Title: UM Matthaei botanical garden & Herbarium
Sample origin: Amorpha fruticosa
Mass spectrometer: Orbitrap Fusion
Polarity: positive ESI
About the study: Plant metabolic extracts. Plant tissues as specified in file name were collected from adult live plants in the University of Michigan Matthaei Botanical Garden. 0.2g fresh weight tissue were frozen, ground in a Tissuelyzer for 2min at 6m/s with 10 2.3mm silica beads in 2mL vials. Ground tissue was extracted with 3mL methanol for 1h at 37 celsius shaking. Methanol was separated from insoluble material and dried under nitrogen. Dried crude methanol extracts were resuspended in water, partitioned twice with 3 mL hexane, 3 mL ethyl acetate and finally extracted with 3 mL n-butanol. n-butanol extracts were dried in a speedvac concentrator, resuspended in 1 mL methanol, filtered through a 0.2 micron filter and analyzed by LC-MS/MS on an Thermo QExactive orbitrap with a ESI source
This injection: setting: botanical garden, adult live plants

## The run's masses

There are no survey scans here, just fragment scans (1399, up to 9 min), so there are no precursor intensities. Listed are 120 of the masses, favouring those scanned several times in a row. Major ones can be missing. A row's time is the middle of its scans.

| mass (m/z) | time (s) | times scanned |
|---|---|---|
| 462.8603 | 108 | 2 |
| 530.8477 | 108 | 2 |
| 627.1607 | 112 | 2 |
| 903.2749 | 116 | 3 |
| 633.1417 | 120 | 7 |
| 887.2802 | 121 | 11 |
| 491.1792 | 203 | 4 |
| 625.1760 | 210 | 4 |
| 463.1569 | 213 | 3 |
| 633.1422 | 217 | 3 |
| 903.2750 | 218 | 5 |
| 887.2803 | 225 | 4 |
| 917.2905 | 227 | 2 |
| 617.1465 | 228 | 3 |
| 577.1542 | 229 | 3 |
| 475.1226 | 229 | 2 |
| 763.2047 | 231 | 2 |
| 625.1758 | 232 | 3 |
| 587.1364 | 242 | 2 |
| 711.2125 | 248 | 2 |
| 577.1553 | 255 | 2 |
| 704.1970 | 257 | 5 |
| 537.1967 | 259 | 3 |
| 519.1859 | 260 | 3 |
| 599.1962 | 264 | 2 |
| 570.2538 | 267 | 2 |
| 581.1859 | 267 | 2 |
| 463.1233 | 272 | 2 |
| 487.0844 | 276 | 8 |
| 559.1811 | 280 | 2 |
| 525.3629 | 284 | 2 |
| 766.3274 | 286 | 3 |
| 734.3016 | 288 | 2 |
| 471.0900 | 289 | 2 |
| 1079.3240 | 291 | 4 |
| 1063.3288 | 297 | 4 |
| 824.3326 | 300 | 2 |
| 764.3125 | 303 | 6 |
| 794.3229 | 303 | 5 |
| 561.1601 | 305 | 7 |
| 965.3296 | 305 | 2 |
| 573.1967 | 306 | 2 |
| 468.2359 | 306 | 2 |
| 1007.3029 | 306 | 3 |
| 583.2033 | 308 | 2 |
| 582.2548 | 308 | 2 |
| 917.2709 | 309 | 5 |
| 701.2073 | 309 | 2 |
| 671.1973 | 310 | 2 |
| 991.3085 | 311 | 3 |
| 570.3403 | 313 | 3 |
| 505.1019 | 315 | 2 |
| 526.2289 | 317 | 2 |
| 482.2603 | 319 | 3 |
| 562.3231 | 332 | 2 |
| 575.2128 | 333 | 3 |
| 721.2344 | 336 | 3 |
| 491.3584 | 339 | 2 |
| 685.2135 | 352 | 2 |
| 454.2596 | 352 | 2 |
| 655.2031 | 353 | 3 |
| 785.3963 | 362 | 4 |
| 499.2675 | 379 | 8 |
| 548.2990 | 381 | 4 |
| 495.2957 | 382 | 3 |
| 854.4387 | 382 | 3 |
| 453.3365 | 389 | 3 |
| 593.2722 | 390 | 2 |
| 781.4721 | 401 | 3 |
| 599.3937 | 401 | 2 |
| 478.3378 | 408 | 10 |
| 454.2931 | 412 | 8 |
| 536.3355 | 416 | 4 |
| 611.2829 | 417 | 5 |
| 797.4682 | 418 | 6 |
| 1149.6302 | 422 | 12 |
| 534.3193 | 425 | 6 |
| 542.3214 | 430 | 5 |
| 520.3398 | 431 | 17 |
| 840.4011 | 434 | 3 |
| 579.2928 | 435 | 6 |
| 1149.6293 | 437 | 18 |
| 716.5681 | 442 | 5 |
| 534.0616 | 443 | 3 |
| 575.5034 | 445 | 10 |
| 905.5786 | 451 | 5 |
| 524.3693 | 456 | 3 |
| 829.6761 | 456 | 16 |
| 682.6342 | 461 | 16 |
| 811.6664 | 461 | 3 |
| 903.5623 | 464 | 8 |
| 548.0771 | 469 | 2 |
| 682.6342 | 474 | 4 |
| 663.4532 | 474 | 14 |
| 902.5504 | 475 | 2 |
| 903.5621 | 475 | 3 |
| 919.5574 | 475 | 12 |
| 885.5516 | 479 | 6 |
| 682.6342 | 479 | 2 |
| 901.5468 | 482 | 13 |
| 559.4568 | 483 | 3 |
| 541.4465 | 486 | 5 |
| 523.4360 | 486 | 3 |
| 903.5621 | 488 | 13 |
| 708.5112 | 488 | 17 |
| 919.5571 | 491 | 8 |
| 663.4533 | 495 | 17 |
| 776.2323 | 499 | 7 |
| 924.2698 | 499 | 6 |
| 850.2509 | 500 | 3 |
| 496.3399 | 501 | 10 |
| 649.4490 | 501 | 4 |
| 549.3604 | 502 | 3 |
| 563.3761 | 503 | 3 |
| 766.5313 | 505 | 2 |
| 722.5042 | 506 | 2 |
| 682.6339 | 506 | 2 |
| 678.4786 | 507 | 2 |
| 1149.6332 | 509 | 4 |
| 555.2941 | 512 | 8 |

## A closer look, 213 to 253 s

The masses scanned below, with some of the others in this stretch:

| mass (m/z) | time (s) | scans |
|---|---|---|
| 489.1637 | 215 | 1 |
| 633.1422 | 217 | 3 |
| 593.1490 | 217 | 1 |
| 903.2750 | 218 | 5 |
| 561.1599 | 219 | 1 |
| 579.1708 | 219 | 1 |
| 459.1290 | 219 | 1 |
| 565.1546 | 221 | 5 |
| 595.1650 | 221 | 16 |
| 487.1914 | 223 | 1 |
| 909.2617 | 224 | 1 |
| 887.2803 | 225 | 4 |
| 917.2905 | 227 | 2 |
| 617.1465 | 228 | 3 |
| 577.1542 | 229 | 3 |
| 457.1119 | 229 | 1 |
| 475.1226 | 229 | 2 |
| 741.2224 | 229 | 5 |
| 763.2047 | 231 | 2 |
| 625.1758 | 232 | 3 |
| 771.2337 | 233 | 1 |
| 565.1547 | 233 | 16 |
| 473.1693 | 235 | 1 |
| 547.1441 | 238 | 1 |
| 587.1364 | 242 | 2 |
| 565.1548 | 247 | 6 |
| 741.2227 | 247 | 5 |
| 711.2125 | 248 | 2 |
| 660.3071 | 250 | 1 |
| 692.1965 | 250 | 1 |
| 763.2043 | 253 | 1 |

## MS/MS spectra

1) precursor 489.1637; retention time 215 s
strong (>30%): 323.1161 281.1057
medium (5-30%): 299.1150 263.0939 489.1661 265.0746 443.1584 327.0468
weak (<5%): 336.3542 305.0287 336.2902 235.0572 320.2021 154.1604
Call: Losses from the precursor: CH2O2 to 443.1584. Candidate ion formulas, none certain: C25H26N2NaO7+ 0.24. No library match.

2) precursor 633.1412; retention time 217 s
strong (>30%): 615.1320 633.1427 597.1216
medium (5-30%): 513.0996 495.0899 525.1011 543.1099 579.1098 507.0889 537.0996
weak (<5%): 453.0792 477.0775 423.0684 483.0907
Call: [M+Na]+ of C27H30O16: Luteolin 6-C-glucoside 8-C-arabinoside, O=c1cc(-c2ccc(O)c(O)c2)oc2c(C3OC(CO)C(O)C(O)C3O)c(O)c(C3OC(CO)C(O)C(O)C3O)c(O)c12, or an isomer much like it. Confidence 0.91. Likely class: Flavonoids.
Fragment ions: m/z 633.1427 C27H30NaO16+ precursor; m/z 615.1320 C27H28NaO15+ (loss of H2O); m/z 525.1011 C24H22NaO12+; m/z 513.0996 C23H22NaO12+; m/z 495.0899 C23H20NaO11+; m/z 453.0792 C21H18NaO10+; m/z 423.0684 C20H16NaO9+
Candidates for C27H30O16 [M+Na]+, with the chance of each: Luteolin 6-C-glucoside 8-C-arabinoside, O=c1cc(-c2ccc(O)c(O)c2)oc2c(C3OC(CO)C(O)C(O)C3O)c(O)c(C3OC(CO)C(O)C(O)C3O)c(O)c12: 29%; none of these: 71%

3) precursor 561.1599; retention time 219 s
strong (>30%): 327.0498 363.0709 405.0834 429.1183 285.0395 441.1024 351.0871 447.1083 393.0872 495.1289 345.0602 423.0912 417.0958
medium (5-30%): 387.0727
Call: Likely formula C27H28O13 ([M+H]+, ion C27H29O13+). Confidence 0.77.
Fragment ions: m/z 495.1289 C26H23O10+; m/z 447.1083 C25H19O8+; m/z 441.1024 C19H21O12+; m/z 429.1183 C22H21O9+; m/z 405.0834 C19H17O10+; m/z 387.0727 C19H15O9+; m/z 363.0709 C17H15O9+; m/z 351.0871 C20H15O6+; m/z 345.0602 C17H13O8+; m/z 327.0498 C17H11O7+; m/z 285.0395 C15H9O6+

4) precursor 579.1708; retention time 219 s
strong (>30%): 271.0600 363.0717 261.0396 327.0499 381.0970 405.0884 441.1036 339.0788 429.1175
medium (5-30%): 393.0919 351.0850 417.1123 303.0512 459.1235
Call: Best ion formula, uncertain: C27H31O14+. Confidence 0.63.
Fragment ions: m/z 441.1036 C19H21O12+; m/z 429.1175 C22H21O9+; m/z 381.0970 C21H17O7+; m/z 363.0717 C17H15O9+; m/z 339.0788 C8H19O14+; m/z 327.0499 C17H11O7+; m/z 303.0512 C15H11O7+; m/z 271.0600 C15H11O5+; m/z 261.0396 C13H9O6+

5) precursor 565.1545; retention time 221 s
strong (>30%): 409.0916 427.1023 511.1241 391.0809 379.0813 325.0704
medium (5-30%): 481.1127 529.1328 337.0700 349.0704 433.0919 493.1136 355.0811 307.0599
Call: C26H28O14, seen as [M+H]+. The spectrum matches Isoschaftoside, OC1COC(c2c(O)c(C3OC(CO)C(O)C(O)C3O)c3oc(-c4ccc(O)cc4)cc(=O)c3c2O)C(O)C1O (MSI level 2). Alternative with the same formula: Schaftoside (O=c1cc(-c2ccc(O)cc2)oc2c(C3OCC(O)C(O)C3O)c(O)c(C3OC(CO)C(O)C(O)C3O)c(O)c12).
Fragment ions: m/z 511.1241 C26H23O11+ (loss of 3 H2O); m/z 493.1136 C26H21O10+; m/z 481.1127 C25H21O10+; m/z 433.0919 C24H17O8+; m/z 427.1023 C22H19O9+; m/z 355.0811 C19H15O7+; m/z 325.0704 C18H13O6+; m/z 307.0599 C18H11O5+

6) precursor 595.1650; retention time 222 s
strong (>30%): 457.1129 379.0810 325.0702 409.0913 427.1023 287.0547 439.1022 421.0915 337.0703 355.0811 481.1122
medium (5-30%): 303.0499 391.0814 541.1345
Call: [M+H]+, C27H30O15, O=c1cc(-c2ccc(O)cc2)oc2c(C3OC(CO)C(O)C(O)C3O)c(O)c(C3OC(CO)C(O)C(O)C3O)c(O)c12, Vicenin 2 [level 2] Regioisomers cannot be ruled out by MS2. Class: Phenylpropanoids and polyketides / Flavonoids.
Fragment ions: m/z 541.1345 C27H25O12+ (loss of 3 H2O); m/z 481.1122 C25H21O10+; m/z 457.1129 C23H21O10+; m/z 427.1023 C22H19O9+; m/z 355.0811 C19H15O7+; m/z 337.0703 C19H13O6+; m/z 325.0702 C18H13O6+; m/z 287.0547 C15H11O6+

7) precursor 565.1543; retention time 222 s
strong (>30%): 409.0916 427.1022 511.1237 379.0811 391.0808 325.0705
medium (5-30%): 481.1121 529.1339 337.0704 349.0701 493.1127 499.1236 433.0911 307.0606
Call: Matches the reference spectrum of Isoschaftoside. Formula C26H28O14, ion [M+H]+, structure O=c1cc(-c2ccc(O)cc2)oc2c(C3OC(CO)C(O)C(O)C3O)c(O)c(C3OCC(O)C(O)C3O)c(O)c12. The isomer Schaftoside (O=c1cc(-c2ccc(O)cc2)oc2c(C3OCC(O)C(O)C3O)c(O)c(C3OC(CO)C(O)C(O)C3O)c(O)c12) fits about as well.
Fragment ions: m/z 529.1339 C26H25O12+ (loss of 2 H2O); m/z 511.1237 C26H23O11+ (loss of 3 H2O); m/z 499.1236 C25H23O11+; m/z 493.1127 C26H21O10+; m/z 433.0911 C24H17O8+; m/z 427.1022 C22H19O9+; m/z 337.0704 C19H13O6+; m/z 325.0705 C18H13O6+; m/z 307.0606 C18H11O5+

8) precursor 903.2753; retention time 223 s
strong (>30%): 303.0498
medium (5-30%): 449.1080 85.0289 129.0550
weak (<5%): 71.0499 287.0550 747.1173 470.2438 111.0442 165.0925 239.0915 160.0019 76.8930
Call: [M+H]+ of C39H50O24: CC1OC(OCC2OC(Oc3c(-c4ccc(O)cc4)oc4cc(OC5OC(CO)C(O)C(O)C5OC5OC(C)C(O)C(O)C5O)cc(O)c4c3=O)C(O)C(O)C2O)C(O)C(O)C1O, or an isomer much like it. Confidence 0.96. Likely class: Flavonoids.
Fragment ions: m/z 449.1080 C21H21O11+; m/z 303.0498 C15H11O7+; m/z 129.0550 C6H9O3+; m/z 85.0289 C4H5O2+; m/z 71.0499 C4H7O+

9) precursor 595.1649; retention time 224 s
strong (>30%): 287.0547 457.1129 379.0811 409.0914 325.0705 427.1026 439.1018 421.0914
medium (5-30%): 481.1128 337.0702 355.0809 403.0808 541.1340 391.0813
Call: Neutral formula C27H30O15 ([M+H]+); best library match Vicenin 2, SMILES O=c1cc(-c2ccc(O)cc2)oc2c(C3OC(CO)C(O)C(O)C3O)c(O)c(C3OC(CO)C(O)C(O)C3O)c(O)c12. A positional isomer or stereoisomer could give the same spectrum. (Phenylpropanoids and polyketides / Flavonoids).
Fragment ions: m/z 541.1340 C27H25O12+ (loss of 3 H2O); m/z 481.1128 C25H21O10+; m/z 457.1129 C23H21O10+; m/z 427.1026 C22H19O9+; m/z 355.0809 C19H15O7+; m/z 337.0702 C19H13O6+; m/z 325.0705 C18H13O6+; m/z 287.0547 C15H11O6+

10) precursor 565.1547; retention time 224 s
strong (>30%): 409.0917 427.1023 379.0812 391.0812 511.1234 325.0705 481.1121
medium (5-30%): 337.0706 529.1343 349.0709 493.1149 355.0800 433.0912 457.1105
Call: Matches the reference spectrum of Isoschaftoside. Formula C26H28O14, ion [M+H]+, structure O=c1cc(-c2ccc(O)cc2)oc2c(C3OC(CO)C(O)C(O)C3O)c(O)c(C3OCC(O)C(O)C3O)c(O)c12. The isomer Schaftoside (O=c1cc(-c2ccc(O)cc2)oc2c(C3OCC(O)C(O)C3O)c(O)c(C3OC(CO)C(O)C(O)C3O)c(O)c12) fits about as well. Class: Phenylpropanoids and polyketides / Flavonoids.
Fragment ions: m/z 529.1343 C26H25O12+ (loss of 2 H2O); m/z 511.1234 C26H23O11+ (loss of 3 H2O); m/z 493.1149 C26H21O10+; m/z 433.0912 C24H17O8+; m/z 427.1023 C22H19O9+; m/z 337.0706 C19H13O6+; m/z 325.0705 C18H13O6+

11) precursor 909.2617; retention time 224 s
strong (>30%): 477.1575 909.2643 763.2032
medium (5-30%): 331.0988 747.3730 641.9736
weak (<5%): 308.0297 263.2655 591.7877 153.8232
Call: [M+Na]+ of C39H50O23; a weak lead is Astrasikokioside I, CC1OC(OCC2OC(Oc3c(-c4ccc(O)cc4)oc4cc(OC5OC(C)C(O)C(O)C5O)cc(O)c4c3=O)C(OC3OC(C)C(O)C(O)C3O)C(O)C2O)C(O)C(O)C1O or something close to it. Confidence 0.52. Likely class: Flavonoids. Another ion of the same compound would help confirm this.
Fragment ions: m/z 909.2643 C39H50NaO23+ precursor; m/z 477.1575 C18H30NaO13+

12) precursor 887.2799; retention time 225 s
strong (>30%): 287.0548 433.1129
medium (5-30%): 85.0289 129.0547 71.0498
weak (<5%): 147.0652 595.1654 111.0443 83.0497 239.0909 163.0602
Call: Appears at about the same time as scan 11, and together they fit one molecule, C39H50O23, as [M+Na]+ there and [M+H]+ here. [M+H]+ of C39H50O23; a weak lead is Astrasikokioside I, CC1OC(OCC2OC(Oc3c(-c4ccc(O)cc4)oc4cc(OC5OC(C)C(O)C(O)C5O)cc(O)c4c3=O)C(OC3OC(C)C(O)C(O)C3O)C(O)C2O)C(O)C(O)C1O or something close to it. Confidence 0.53. Likely class: Flavonoids.
Fragment ions: m/z 433.1129 C21H21O10+; m/z 287.0548 C15H11O6+; m/z 129.0547 C6H9O3+; m/z 85.0289 C4H5O2+; m/z 71.0498 C4H7O+
Candidates for C39H50O23 [M+H]+, with the chance of each: Astrasikokioside I, CC1OC(OCC2OC(Oc3c(-c4ccc(O)cc4)oc4cc(OC5OC(C)C(O)C(O)C5O)cc(O)c4c3=O)C(OC3OC(C)C(O)C(O)C3O)C(O)C2O)C(O)C(O)C1O: 27%; Kaempferol 3-isorhamninoside-7-rhamnoside, CC1OC(Oc2cc(O)c3c(=O)c(OC4OC(COC5OC(C)C(OC6OC(C)C(O)C(O)C6O)C(O)C5O)C(O)C(O)C4O)c(-c4ccc(O)cc4)oc3c2)C(O)C(O)C1O: 7%; CC1OC(Oc2cc(O)c3c(=O)c(OC4OC(COC5OC(C)C(O)C(O)C5OC5OC(C)C(O)C(O)C5O)C(O)C(O)C4O)c(-c4ccc(O)cc4)oc3c2)C(O)C(O)C1O: 4%; none of these: 62%

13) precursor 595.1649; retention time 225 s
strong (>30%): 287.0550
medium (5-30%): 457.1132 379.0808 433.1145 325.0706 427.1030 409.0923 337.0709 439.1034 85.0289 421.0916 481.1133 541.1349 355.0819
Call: Composition C27H31O15+; not identified further. Confidence 1.00. Likely class: Flavonoids.
Fragment ions: m/z 541.1349 C27H25O12+ (loss of 3 H2O); m/z 481.1133 C25H21O10+; m/z 457.1132 C23H21O10+; m/z 433.1145 C21H21O10+; m/z 427.1030 C22H19O9+; m/z 355.0819 C19H15O7+; m/z 337.0709 C19H13O6+; m/z 325.0706 C18H13O6+; m/z 287.0550 C15H11O6+; m/z 85.0289 C4H5O2+

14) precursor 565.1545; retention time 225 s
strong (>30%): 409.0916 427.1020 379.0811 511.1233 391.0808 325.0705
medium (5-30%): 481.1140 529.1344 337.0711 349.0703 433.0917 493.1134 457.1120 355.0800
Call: C26H28O14, seen as [M+H]+. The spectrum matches Isoschaftoside, O=c1cc(-c2ccc(O)cc2)oc2c(C3OC(CO)C(O)C(O)C3O)c(O)c(C3OCC(O)C(O)C3O)c(O)c12 (MSI level 2). The isomer Schaftoside (O=c1cc(-c2ccc(O)cc2)oc2c(C3OCC(O)C(O)C3O)c(O)c(C3OC(CO)C(O)C(O)C3O)c(O)c12) fits about as well. (Phenylpropanoids and polyketides / Flavonoids).
Fragment ions: m/z 529.1344 C26H25O12+ (loss of 2 H2O); m/z 511.1233 C26H23O11+ (loss of 3 H2O); m/z 493.1134 C26H21O10+; m/z 481.1140 C25H21O10+; m/z 433.0917 C24H17O8+; m/z 427.1020 C22H19O9+; m/z 337.0711 C19H13O6+; m/z 325.0705 C18H13O6+

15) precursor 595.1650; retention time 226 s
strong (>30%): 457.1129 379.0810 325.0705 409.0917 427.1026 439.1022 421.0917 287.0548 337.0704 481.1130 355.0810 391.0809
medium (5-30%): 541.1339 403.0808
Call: Vicenin 2, C27H30O15, [M+H]+, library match (level 2). SMILES O=c1cc(-c2ccc(O)cc2)oc2c(C3OC(CO)C(O)C(O)C3O)c(O)c(C3OC(CO)C(O)C(O)C3O)c(O)c12.
Fragment ions: m/z 541.1339 C27H25O12+ (loss of 3 H2O); m/z 481.1130 C25H21O10+; m/z 457.1129 C23H21O10+; m/z 427.1026 C22H19O9+; m/z 355.0810 C19H15O7+; m/z 337.0704 C19H13O6+; m/z 325.0705 C18H13O6+; m/z 287.0548 C15H11O6+

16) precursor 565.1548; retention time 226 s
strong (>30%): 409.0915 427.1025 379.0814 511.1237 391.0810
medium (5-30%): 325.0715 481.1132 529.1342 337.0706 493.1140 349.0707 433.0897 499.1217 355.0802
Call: [M+H]+, C26H28O14, O=c1cc(-c2ccc(O)cc2)oc2c(C3OC(CO)C(O)C(O)C3O)c(O)c(C3OCC(O)C(O)C3O)c(O)c12, Isoschaftoside [level 2] Ambiguous: Schaftoside (O=c1cc(-c2ccc(O)cc2)oc2c(C3OCC(O)C(O)C3O)c(O)c(C3OC(CO)C(O)C(O)C3O)c(O)c12) fits too.
Fragment ions: m/z 529.1342 C26H25O12+ (loss of 2 H2O); m/z 511.1237 C26H23O11+ (loss of 3 H2O); m/z 493.1140 C26H21O10+; m/z 481.1132 C25H21O10+; m/z 427.1025 C22H19O9+; m/z 337.0706 C19H13O6+; m/z 325.0715 C18H13O6+

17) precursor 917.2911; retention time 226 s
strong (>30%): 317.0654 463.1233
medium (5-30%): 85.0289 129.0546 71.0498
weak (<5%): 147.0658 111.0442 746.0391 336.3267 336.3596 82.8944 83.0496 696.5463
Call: [M+H]+ of C40H52O24; a weak lead is COc1cc(-c2oc3cc(OC4OC(C)C(O)C(O)C4O)cc(O)c3c(=O)c2OC2OC(COC3OC(C)C(O)C(O)C3O)C(O)C(O)C2OC2OC(C)C(O)C(O)C2O)ccc1O or something close to it. Confidence 0.53. Likely class: Flavonoids.
Fragment ions: m/z 463.1233 C22H23O11+; m/z 317.0654 C16H13O7+; m/z 129.0546 C6H9O3+; m/z 85.0289 C4H5O2+; m/z 71.0498 C4H7O+

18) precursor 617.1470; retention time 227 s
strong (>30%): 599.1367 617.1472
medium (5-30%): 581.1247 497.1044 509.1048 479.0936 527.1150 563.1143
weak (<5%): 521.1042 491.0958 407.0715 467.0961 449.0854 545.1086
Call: Composition C27H30NaO15+; not identified further. Confidence 1.00. Likely class: Flavonoids.
Fragment ions: m/z 617.1472 C27H30NaO15+ precursor; m/z 599.1367 C27H28NaO14+ (loss of H2O); m/z 509.1048 C24H22NaO11+

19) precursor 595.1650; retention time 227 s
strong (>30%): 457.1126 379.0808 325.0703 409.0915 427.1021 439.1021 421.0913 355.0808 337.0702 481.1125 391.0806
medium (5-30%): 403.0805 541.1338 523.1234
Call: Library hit: Vicenin 2; C27H30O15; [M+H]+; O=c1cc(-c2ccc(O)cc2)oc2c(C3OC(CO)C(O)C(O)C3O)c(O)c(C3OC(CO)C(O)C(O)C3O)c(O)c12. A positional isomer or stereoisomer could give the same spectrum. Class: Phenylpropanoids and polyketides > Flavonoids.
Fragment ions: m/z 541.1338 C27H25O12+ (loss of 3 H2O); m/z 523.1234 C27H23O11+; m/z 481.1125 C25H21O10+; m/z 457.1126 C23H21O10+; m/z 427.1021 C22H19O9+; m/z 355.0808 C19H15O7+; m/z 337.0702 C19H13O6+; m/z 325.0703 C18H13O6+

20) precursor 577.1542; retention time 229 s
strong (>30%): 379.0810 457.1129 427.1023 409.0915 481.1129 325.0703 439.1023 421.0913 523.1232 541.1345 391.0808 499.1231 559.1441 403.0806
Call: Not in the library, but it fragments like 5,7-dihydroxy-3-(4-hydroxyphenyl)-6,8-bis[3,4,5-trihydroxy-6-(hydroxymethyl)oxan-2-yl]chromen-4-one (O=c1c(-c2ccc(O)cc2)coc2c(C3OC(CO)C(O)C(O)C3O)c(O)c(C3OC(CO)C(O)C(O)C3O)c(O)c12) offset by -18.0106 = -H2O. Ion formula C27H29O14+. The scaffold is a hypothesis.
Fragment ions: m/z 559.1441 C27H27O13+ (loss of H2O); m/z 541.1345 C27H25O12+ (loss of 2 H2O); m/z 523.1232 C27H23O11+ (loss of 3 H2O); m/z 499.1231 C25H23O11+ (loss of C2H6O3); m/z 481.1129 C25H21O10+; m/z 457.1129 C23H21O10+; m/z 439.1023 C23H19O9+; m/z 427.1023 C22H19O9+; m/z 409.0915 C22H17O8+; m/z 379.0810 C21H15O7+; m/z 325.0703 C18H13O6+

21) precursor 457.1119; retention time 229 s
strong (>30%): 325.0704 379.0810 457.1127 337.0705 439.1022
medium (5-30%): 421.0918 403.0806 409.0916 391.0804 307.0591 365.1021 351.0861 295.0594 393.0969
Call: Composition C23H21O10+; not identified further. May be an in-source fragment. Confidence 1.00.
Fragment ions: m/z 457.1127 C23H21O10+ precursor; m/z 439.1022 C23H19O9+ (loss of H2O); m/z 421.0918 C23H17O8+ (loss of 2 H2O); m/z 409.0916 C22H17O8+ (loss of CH4O2); m/z 403.0806 C23H15O7+ (loss of 3 H2O); m/z 393.0969 C22H17O7+ (loss of CH2O2 + H2O); m/z 379.0810 C21H15O7+ (loss of C2H6O3); m/z 365.1021 C21H17O6+ (loss of C2H4O4); m/z 351.0861 C20H15O6+; m/z 337.0705 C19H13O6+; m/z 325.0704 C18H13O6+

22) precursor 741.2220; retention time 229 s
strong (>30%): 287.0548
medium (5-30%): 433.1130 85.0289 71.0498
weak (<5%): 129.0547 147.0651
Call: Likely formula C33H40O19 ([M+H]+, ion C33H41O19+). Confidence 1.00. Likely class: Flavonoids.
Fragment ions: m/z 433.1130 C21H21O10+; m/z 287.0548 C15H11O6+; m/z 129.0547 C6H9O3+; m/z 85.0289 C4H5O2+; m/z 71.0498 C4H7O+
Candidates for C33H40O19 [M+H]+, with the chance of each: Kaempferol-3-Glucoside-2''-Rhamnoside-7-Rhamnoside, CC1OC(Oc2cc(O)c3c(=O)c(OC4OC(CO)C(O)C(O)C4OC4OC(C)C(O)C(O)C4O)c(-c4ccc(O)cc4)oc3c2)C(O)C(O)C1O: 16%; CC1OC(Oc2cc(O)c3c(=O)c(OC4OC(C)C(O)C(O)C4OC4OC(CO)C(O)C(O)C4O)c(-c4ccc(O)cc4)oc3c2)C(O)C(O)C1O: 10%; CC1OC(Oc2c(-c3ccc(O)cc3)oc3cc(OC4OC(CO)C(O)C(O)C4OC4OC(C)C(O)C(O)C4O)cc(O)c3c2=O)C(O)C(O)C1O: 9%; CC1OC(Oc2cc(O)c3c(=O)c(OC4OC(C)C(OC5OC(CO)C(O)C(O)C5O)C(O)C4O)c(-c4ccc(O)cc4)oc3c2)C(O)C(O)C1O: 8%; none of these: 57%

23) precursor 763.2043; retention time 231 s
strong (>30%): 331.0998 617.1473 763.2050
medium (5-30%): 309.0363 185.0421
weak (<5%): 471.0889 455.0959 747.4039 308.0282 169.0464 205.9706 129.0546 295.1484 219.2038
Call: [M+Na]+ of C33H40O19; a weak lead is CC1OC(Oc2c(-c3ccc(O)cc3)oc3cc(OC4OC(CO)C(O)C(O)C4OC4OC(C)C(O)C(O)C4O)cc(O)c3c2=O)C(O)C(O)C1O or something close to it. Confidence 0.53. Likely class: Flavonoids.
Fragment ions: m/z 763.2050 C33H40NaO19+ precursor; m/z 617.1473 C27H30NaO15+; m/z 331.0998 C12H20NaO9+; m/z 185.0421 C6H10NaO5+
Candidates for C33H40O19 [M+Na]+, with the chance of each: CC1OC(Oc2c(-c3ccc(O)cc3)oc3cc(OC4OC(CO)C(O)C(O)C4OC4OC(C)C(O)C(O)C4O)cc(O)c3c2=O)C(O)C(O)C1O: 32%; Kaempferol-3-Glucoside-2''-Rhamnoside-7-Rhamnoside, CC1OC(Oc2cc(O)c3c(=O)c(OC4OC(CO)C(O)C(O)C4OC4OC(C)C(O)C(O)C4O)c(-c4ccc(O)cc4)oc3c2)C(O)C(O)C1O: 23%; Kaempferol-3-O-robinoside-7-O-rhamnoside, CC1OC(OCC2OC(Oc3c(-c4ccc(O)cc4)oc4cc(OC5OC(C)C(O)C(O)C5O)cc(O)c4c3=O)C(O)C(O)C2O)C(O)C(O)C1O: 19%; none of these: 26%

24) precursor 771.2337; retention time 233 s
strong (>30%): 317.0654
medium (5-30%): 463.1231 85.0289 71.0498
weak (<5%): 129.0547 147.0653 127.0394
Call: [M+H]+ of C34H42O20; a weak lead is COc1cc(-c2oc3cc(OC4OC(COC5OC(C)C(O)C(O)C5O)C(O)C(O)C4O)cc(O)c3c(=O)c2OC2OC(C)C(O)C(O)C2O)ccc1O or something close to it. Confidence 0.52. Likely class: Flavonoids.
Fragment ions: m/z 463.1231 C22H23O11+; m/z 317.0654 C16H13O7+; m/z 85.0289 C4H5O2+; m/z 71.0498 C4H7O+

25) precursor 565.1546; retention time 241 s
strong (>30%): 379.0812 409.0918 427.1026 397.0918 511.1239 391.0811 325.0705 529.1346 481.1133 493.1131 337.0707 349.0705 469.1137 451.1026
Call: Composition C26H29O14+; not identified further. Confidence 1.00. Likely class: Flavonoids.
Fragment ions: m/z 529.1346 C26H25O12+ (loss of 2 H2O); m/z 511.1239 C26H23O11+ (loss of 3 H2O); m/z 493.1131 C26H21O10+; m/z 481.1133 C25H21O10+; m/z 469.1137 C24H21O10+; m/z 451.1026 C24H19O9+; m/z 427.1026 C22H19O9+; m/z 397.0918 C21H17O8+; m/z 337.0707 C19H13O6+; m/z 325.0705 C18H13O6+

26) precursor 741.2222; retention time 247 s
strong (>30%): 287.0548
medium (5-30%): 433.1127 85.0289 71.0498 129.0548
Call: Likely formula C33H40O19 ([M+H]+, ion C33H41O19+). Confidence 1.00.
Fragment ions: m/z 433.1127 C21H21O10+; m/z 287.0548 C15H11O6+; m/z 129.0548 C6H9O3+; m/z 85.0289 C4H5O2+; m/z 71.0498 C4H7O+
Candidates for C33H40O19 [M+H]+, with the chance of each: Kaempferol-3-Glucoside-2''-Rhamnoside-7-Rhamnoside, CC1OC(Oc2cc(O)c3c(=O)c(OC4OC(CO)C(O)C(O)C4OC4OC(C)C(O)C(O)C4O)c(-c4ccc(O)cc4)oc3c2)C(O)C(O)C1O: 16%; CC1OC(Oc2cc(O)c3c(=O)c(OC4OC(C)C(O)C(O)C4OC4OC(CO)C(O)C(O)C4O)c(-c4ccc(O)cc4)oc3c2)C(O)C(O)C1O: 10%; CC1OC(Oc2c(-c3ccc(O)cc3)oc3cc(OC4OC(CO)C(O)C(O)C4OC4OC(C)C(O)C(O)C4O)cc(O)c3c2=O)C(O)C(O)C1O: 9%; CC1OC(Oc2cc(O)c3c(=O)c(OC4OC(C)C(OC5OC(CO)C(O)C(O)C5O)C(O)C4O)c(-c4ccc(O)cc4)oc3c2)C(O)C(O)C1O: 8%; none of these: 57%

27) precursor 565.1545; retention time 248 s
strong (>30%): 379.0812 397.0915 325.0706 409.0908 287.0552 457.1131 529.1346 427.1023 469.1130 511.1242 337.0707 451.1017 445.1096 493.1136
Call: Composition C26H29O14+; not identified further. Confidence 1.00. Likely class: Flavonoids.
Fragment ions: m/z 529.1346 C26H25O12+ (loss of 2 H2O); m/z 511.1242 C26H23O11+ (loss of 3 H2O); m/z 493.1136 C26H21O10+; m/z 469.1130 C24H21O10+; m/z 457.1131 C23H21O10+; m/z 451.1017 C24H19O9+; m/z 427.1023 C22H19O9+; m/z 397.0915 C21H17O8+; m/z 337.0707 C19H13O6+; m/z 325.0706 C18H13O6+; m/z 287.0552 C15H11O6+

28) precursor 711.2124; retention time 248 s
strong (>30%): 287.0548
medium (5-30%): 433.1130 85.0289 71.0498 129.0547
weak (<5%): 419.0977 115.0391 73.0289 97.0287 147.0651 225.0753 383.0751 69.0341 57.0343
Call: Likely formula C32H38O18 ([M+H]+, ion C32H39O18+). Confidence 0.99. Likely class: Flavonoids.
Fragment ions: m/z 433.1130 C21H21O10+; m/z 419.0977 C20H19O10+; m/z 287.0548 C15H11O6+; m/z 129.0547 C6H9O3+; m/z 85.0289 C4H5O2+; m/z 71.0498 C4H7O+
Candidates for C32H38O18 [M+H]+, with the chance of each: hermannioside B, CC1OC(Oc2cc(O)c3c(=O)c(OC4OCC(O)C(O)C4OC4OC(C)C(O)C(O)C4O)c(-c4ccc(O)cc4)oc3c2)C(O)C(O)C1O: 14%; none of these: 86%

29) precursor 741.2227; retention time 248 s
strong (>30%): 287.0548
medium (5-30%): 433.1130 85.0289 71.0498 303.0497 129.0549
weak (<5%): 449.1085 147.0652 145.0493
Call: Likely formula C33H40O19 ([M+H]+, ion C33H41O19+). Confidence 1.00. Likely class: Flavonoids.
Fragment ions: m/z 433.1130 C21H21O10+; m/z 303.0497 C15H11O7+; m/z 287.0548 C15H11O6+; m/z 129.0549 C6H9O3+; m/z 85.0289 C4H5O2+; m/z 71.0498 C4H7O+
Candidates for C33H40O19 [M+H]+, with the chance of each: Kaempferol-3-Glucoside-2''-Rhamnoside-7-Rhamnoside, CC1OC(Oc2cc(O)c3c(=O)c(OC4OC(CO)C(O)C(O)C4OC4OC(C)C(O)C(O)C4O)c(-c4ccc(O)cc4)oc3c2)C(O)C(O)C1O: 16%; CC1OC(Oc2cc(O)c3c(=O)c(OC4OC(C)C(O)C(O)C4OC4OC(CO)C(O)C(O)C4O)c(-c4ccc(O)cc4)oc3c2)C(O)C(O)C1O: 10%; CC1OC(Oc2c(-c3ccc(O)cc3)oc3cc(OC4OC(CO)C(O)C(O)C4OC4OC(C)C(O)C(O)C4O)cc(O)c3c2=O)C(O)C(O)C1O: 9%; CC1OC(Oc2cc(O)c3c(=O)c(OC4OC(C)C(OC5OC(CO)C(O)C(O)C5O)C(O)C4O)c(-c4ccc(O)cc4)oc3c2)C(O)C(O)C1O: 8%; none of these: 57%

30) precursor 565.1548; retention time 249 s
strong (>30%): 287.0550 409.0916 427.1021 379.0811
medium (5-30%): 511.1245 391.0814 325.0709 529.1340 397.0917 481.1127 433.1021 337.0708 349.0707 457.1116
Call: Likely formula C26H28O14 ([M+H]+, ion C26H29O14+). Confidence 0.99. Likely class: Flavonoids.
Fragment ions: m/z 529.1340 C26H25O12+ (loss of 2 H2O); m/z 511.1245 C26H23O11+ (loss of 3 H2O); m/z 481.1127 C25H21O10+; m/z 427.1021 C22H19O9+; m/z 397.0917 C21H17O8+; m/z 337.0708 C19H13O6+; m/z 325.0709 C18H13O6+; m/z 287.0550 C15H11O6+
Candidates for C26H28O14 [M+H]+, with the chance of each: Schaftoside, O=c1cc(-c2ccc(O)cc2)oc2c(C3OCC(O)C(O)C3O)c(O)c(C3OC(CO)C(O)C(O)C3O)c(O)c12: 8%; Isoschaftoside, O=c1cc(-c2ccc(O)cc2)oc2c(C3OC(CO)C(O)C(O)C3O)c(O)c(C3OCC(O)C(O)C3O)c(O)c12: 7%; none of these: 85%

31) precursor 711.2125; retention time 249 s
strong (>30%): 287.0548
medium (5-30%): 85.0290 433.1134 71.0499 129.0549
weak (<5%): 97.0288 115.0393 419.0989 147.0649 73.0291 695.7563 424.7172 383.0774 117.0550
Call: Likely formula C32H38O18 ([M+H]+, ion C32H39O18+). Confidence 0.99. Likely class: Flavonoids.
Fragment ions: m/z 433.1134 C21H21O10+; m/z 287.0548 C15H11O6+; m/z 129.0549 C6H9O3+; m/z 97.0288 C5H5O2+; m/z 85.0290 C4H5O2+; m/z 71.0499 C4H7O+
Candidates for C32H38O18 [M+H]+, with the chance of each: hermannioside B, CC1OC(Oc2cc(O)c3c(=O)c(OC4OCC(O)C(O)C4OC4OC(C)C(O)C(O)C4O)c(-c4ccc(O)cc4)oc3c2)C(O)C(O)C1O: 14%; none of these: 86%

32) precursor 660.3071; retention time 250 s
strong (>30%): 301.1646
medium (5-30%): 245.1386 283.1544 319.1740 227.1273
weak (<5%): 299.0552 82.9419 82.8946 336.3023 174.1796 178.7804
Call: Likely formula C27H46O17 ([M+NH4]+, ion C27H50NO17+). Confidence 0.91.
Fragment ions: m/z 301.1646 C15H25O6+; m/z 283.1544 C15H23O5+; m/z 245.1386 C12H21O5+

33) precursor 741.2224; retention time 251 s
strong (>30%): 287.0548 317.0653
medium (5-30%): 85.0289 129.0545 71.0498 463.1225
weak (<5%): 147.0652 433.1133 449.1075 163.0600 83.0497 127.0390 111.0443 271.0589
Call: Likely formula C33H40O19 ([M+H]+, ion C33H41O19+). Confidence 0.95. Likely class: Flavonoids.
Fragment ions: m/z 317.0653 C16H13O7+; m/z 287.0548 C15H11O6+; m/z 129.0545 C6H9O3+; m/z 85.0289 C4H5O2+; m/z 71.0498 C4H7O+
Candidates for C33H40O19 [M+H]+, with the chance of each: Kaempferol-3-Glucoside-2''-Rhamnoside-7-Rhamnoside, CC1OC(Oc2cc(O)c3c(=O)c(OC4OC(CO)C(O)C(O)C4OC4OC(C)C(O)C(O)C4O)c(-c4ccc(O)cc4)oc3c2)C(O)C(O)C1O: 16%; CC1OC(Oc2cc(O)c3c(=O)c(OC4OC(C)C(O)C(O)C4OC4OC(CO)C(O)C(O)C4O)c(-c4ccc(O)cc4)oc3c2)C(O)C(O)C1O: 10%; CC1OC(Oc2c(-c3ccc(O)cc3)oc3cc(OC4OC(CO)C(O)C(O)C4OC4OC(C)C(O)C(O)C4O)cc(O)c3c2=O)C(O)C(O)C1O: 9%; CC1OC(Oc2cc(O)c3c(=O)c(OC4OC(C)C(OC5OC(CO)C(O)C(O)C5O)C(O)C4O)c(-c4ccc(O)cc4)oc3c2)C(O)C(O)C1O: 8%; none of these: 57%

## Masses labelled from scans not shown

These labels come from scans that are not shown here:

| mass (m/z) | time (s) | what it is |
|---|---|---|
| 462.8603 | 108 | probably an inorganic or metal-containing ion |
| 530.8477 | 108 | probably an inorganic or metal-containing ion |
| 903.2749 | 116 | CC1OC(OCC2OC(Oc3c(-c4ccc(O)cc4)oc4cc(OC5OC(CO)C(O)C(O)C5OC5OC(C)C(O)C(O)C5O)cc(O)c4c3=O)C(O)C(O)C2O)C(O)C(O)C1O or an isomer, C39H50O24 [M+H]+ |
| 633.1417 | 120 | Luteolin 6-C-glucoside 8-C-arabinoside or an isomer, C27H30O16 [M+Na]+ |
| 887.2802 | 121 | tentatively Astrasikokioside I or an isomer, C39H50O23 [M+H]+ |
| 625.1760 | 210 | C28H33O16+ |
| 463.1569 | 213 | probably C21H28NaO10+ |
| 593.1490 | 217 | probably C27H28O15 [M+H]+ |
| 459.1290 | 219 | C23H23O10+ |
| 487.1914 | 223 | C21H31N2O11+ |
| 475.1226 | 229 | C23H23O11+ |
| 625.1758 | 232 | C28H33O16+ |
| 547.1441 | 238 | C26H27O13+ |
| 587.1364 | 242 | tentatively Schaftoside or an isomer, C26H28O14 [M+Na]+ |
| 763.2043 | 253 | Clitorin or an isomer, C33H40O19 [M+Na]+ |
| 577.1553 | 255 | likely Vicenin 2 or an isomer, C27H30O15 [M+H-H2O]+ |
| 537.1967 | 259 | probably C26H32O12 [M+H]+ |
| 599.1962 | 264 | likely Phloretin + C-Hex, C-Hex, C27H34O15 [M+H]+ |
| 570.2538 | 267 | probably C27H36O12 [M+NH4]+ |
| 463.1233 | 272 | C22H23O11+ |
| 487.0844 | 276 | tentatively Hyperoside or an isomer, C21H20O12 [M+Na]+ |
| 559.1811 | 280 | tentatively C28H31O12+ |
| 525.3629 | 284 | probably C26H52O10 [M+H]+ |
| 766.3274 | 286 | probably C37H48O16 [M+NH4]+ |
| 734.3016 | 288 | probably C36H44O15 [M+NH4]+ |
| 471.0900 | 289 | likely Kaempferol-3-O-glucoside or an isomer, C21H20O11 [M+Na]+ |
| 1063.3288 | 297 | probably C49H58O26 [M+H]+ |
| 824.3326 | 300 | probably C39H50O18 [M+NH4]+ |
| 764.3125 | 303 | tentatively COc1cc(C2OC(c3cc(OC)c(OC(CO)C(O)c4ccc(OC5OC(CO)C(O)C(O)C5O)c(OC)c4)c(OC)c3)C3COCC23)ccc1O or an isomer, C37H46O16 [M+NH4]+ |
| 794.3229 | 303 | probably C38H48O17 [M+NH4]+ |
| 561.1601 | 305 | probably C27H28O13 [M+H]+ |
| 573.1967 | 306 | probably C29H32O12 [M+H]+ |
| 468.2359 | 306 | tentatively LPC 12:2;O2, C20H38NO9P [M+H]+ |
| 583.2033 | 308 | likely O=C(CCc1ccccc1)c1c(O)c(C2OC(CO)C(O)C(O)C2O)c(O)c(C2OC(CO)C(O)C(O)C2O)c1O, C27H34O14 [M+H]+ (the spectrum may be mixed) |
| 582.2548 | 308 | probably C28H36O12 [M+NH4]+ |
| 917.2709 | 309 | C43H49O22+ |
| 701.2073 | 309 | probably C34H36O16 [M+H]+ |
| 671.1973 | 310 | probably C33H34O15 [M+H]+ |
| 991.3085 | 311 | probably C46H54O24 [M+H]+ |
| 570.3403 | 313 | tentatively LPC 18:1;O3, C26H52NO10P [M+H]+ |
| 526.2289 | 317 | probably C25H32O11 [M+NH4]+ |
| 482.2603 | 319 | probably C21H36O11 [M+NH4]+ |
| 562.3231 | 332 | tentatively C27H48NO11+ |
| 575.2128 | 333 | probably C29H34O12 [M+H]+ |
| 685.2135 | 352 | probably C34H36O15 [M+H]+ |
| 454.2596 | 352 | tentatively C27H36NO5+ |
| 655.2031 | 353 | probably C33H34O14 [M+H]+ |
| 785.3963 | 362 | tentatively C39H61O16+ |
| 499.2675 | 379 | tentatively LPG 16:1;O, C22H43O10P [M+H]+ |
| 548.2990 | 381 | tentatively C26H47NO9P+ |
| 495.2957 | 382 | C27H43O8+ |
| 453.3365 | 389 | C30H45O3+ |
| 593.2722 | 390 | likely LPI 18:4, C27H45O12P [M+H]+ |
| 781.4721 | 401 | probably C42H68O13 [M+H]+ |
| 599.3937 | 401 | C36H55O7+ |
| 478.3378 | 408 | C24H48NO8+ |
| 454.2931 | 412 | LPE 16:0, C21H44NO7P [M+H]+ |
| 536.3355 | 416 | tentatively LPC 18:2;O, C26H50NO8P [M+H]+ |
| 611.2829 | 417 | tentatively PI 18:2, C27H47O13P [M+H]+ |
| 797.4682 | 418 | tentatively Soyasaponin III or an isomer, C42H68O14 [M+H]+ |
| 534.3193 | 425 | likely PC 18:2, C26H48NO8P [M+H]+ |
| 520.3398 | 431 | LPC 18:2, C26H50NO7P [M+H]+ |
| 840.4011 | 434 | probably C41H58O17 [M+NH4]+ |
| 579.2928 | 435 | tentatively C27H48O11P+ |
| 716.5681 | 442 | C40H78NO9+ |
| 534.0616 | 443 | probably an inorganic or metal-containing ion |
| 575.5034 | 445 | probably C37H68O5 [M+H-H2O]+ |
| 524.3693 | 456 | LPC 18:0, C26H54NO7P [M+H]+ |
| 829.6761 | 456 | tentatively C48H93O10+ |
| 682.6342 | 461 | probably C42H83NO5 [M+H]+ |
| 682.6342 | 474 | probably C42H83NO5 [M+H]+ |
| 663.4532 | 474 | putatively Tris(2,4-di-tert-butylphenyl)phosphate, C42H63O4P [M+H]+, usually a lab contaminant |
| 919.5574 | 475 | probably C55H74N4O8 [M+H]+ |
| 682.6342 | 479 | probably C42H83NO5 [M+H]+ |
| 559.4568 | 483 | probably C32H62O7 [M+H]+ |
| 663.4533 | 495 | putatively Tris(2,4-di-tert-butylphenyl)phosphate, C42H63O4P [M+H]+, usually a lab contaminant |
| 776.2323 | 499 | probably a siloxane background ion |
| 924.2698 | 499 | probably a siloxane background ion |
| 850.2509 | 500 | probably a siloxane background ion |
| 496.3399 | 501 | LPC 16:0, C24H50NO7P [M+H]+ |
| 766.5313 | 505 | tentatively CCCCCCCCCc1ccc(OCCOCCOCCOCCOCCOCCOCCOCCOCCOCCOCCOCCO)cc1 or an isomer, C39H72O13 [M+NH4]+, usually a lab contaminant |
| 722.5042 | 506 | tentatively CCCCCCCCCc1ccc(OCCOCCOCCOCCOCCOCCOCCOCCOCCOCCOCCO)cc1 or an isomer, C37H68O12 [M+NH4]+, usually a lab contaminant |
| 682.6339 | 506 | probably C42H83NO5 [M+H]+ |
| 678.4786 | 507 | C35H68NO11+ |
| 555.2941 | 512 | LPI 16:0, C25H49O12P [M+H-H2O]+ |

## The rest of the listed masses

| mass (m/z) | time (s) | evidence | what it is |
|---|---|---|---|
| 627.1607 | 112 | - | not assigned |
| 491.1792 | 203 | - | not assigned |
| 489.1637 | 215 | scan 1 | not assigned |
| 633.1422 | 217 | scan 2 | Luteolin 6-C-glucoside 8-C-arabinoside or an isomer, C27H30O16 [M+Na]+ |
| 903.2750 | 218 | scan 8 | CC1OC(OCC2OC(Oc3c(-c4ccc(O)cc4)oc4cc(OC5OC(CO)C(O)C(O)C5OC5OC(C)C(O)C(O)C5O)cc(O)c4c3=O)C(O)C(O)C2O)C(O)C(O)C1O or an isomer, C39H50O24 [M+H]+ |
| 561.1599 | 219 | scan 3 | probably C27H28O13 [M+H]+ |
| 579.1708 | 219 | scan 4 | tentatively C27H31O14+ |
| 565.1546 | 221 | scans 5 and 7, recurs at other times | putatively Isoschaftoside or an isomer, C26H28O14 [M+H]+ (perhaps background, or a peak's tail) |
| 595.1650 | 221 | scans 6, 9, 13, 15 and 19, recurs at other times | putatively Vicenin 2, C27H30O15 [M+H]+ (perhaps background, or a peak's tail) |
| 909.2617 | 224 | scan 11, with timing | probably [M+Na]+ of the molecule that gives 887.2803 (tentatively Astrasikokioside I or an isomer) |
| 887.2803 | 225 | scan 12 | tentatively Astrasikokioside I or an isomer, C39H50O23 [M+H]+ |
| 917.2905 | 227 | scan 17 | tentatively COc1cc(-c2oc3cc(OC4OC(C)C(O)C(O)C4O)cc(O)c3c(=O)c2OC2OC(COC3OC(C)C(O)C(O)C3O)C(O)C(O)C2OC2OC(C)C(O)C(O)C2O)ccc1O or an isomer, C40H52O24 [M+H]+ |
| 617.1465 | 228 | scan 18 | C27H30NaO15+ |
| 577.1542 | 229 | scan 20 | C27H29O14+ |
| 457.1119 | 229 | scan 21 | C23H21O10+ |
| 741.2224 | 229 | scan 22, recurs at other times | probably C33H40O19 [M+H]+ (perhaps background, or a peak's tail) |
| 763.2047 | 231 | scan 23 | tentatively CC1OC(Oc2c(-c3ccc(O)cc3)oc3cc(OC4OC(CO)C(O)C(O)C4OC4OC(C)C(O)C(O)C4O)cc(O)c3c2=O)C(O)C(O)C1O or an isomer, C33H40O19 [M+Na]+ |
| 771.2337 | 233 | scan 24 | tentatively COc1cc(-c2oc3cc(OC4OC(COC5OC(C)C(O)C(O)C5O)C(O)C(O)C4O)cc(O)c3c(=O)c2OC2OC(C)C(O)C(O)C2O)ccc1O or an isomer, C34H42O20 [M+H]+ |
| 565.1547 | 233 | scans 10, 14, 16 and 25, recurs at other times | putatively Isoschaftoside or an isomer, C26H28O14 [M+H]+ (perhaps background, or a peak's tail) |
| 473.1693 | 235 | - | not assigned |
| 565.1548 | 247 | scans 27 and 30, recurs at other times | probably C26H28O14 [M+H]+ (perhaps background, or a peak's tail) |
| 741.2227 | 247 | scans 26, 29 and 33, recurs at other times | probably C33H40O19 [M+H]+ (perhaps background, or a peak's tail) |
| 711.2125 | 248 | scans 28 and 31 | probably C32H38O18 [M+H]+ |
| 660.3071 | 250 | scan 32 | probably C27H46O17 [M+NH4]+ |
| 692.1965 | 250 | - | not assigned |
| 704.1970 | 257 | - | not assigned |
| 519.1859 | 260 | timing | probably [M+H-H2O]+ of the molecule that gives 537.1967 (C26H32O12) |
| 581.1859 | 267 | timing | probably [M+H-H2O]+ of the molecule that gives 599.1962 (likely Phloretin + C-Hex, C-Hex) |
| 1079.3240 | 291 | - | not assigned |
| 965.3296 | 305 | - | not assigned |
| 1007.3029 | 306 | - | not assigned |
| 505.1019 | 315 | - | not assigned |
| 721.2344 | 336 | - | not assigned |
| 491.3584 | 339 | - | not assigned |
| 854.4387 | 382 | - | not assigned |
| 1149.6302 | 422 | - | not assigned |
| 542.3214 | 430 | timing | probably [M+Na]+ of the molecule that gives 520.3398 (LPC 18:2) |
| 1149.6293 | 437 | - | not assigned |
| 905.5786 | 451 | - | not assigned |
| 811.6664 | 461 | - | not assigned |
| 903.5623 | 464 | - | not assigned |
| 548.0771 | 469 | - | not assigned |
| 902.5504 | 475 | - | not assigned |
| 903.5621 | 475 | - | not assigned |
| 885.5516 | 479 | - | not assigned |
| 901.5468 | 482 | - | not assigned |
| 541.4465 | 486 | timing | probably [M+H-H2O]+ of the molecule that gives 559.4568 (C32H62O7) |
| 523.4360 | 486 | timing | probably [M+H-2H2O]+ of the molecule that gives 559.4568 (C32H62O7) |
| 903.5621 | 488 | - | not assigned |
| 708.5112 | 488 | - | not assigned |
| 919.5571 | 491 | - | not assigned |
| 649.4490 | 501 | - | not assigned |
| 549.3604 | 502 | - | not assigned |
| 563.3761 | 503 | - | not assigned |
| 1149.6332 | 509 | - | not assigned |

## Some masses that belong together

- At 225 s, 2 masses probably come from one molecule, tentatively Astrasikokioside I or an isomer (C39H50O23): 887.2803 [M+H]+ and 909.2617 [M+Na]+.
- At 259 s, 2 masses probably come from one molecule, C26H32O12: 537.1967 [M+H]+ and 519.1859 [M+H-H2O]+.
- At 264 s, 2 masses probably come from one molecule, likely Phloretin + C-Hex, C-Hex (C27H34O15): 599.1962 [M+H]+ and 581.1859 [M+H-H2O]+.
- At 431 s, 2 masses probably come from one molecule, LPC 18:2 (C26H50NO7P): 520.3398 [M+H]+ and 542.3214 [M+Na]+.
- At 483 s, 3 masses probably come from one molecule, C32H62O7: 559.4568 [M+H]+, 541.4465 [M+H-H2O]+ and 523.4360 [M+H-2H2O]+.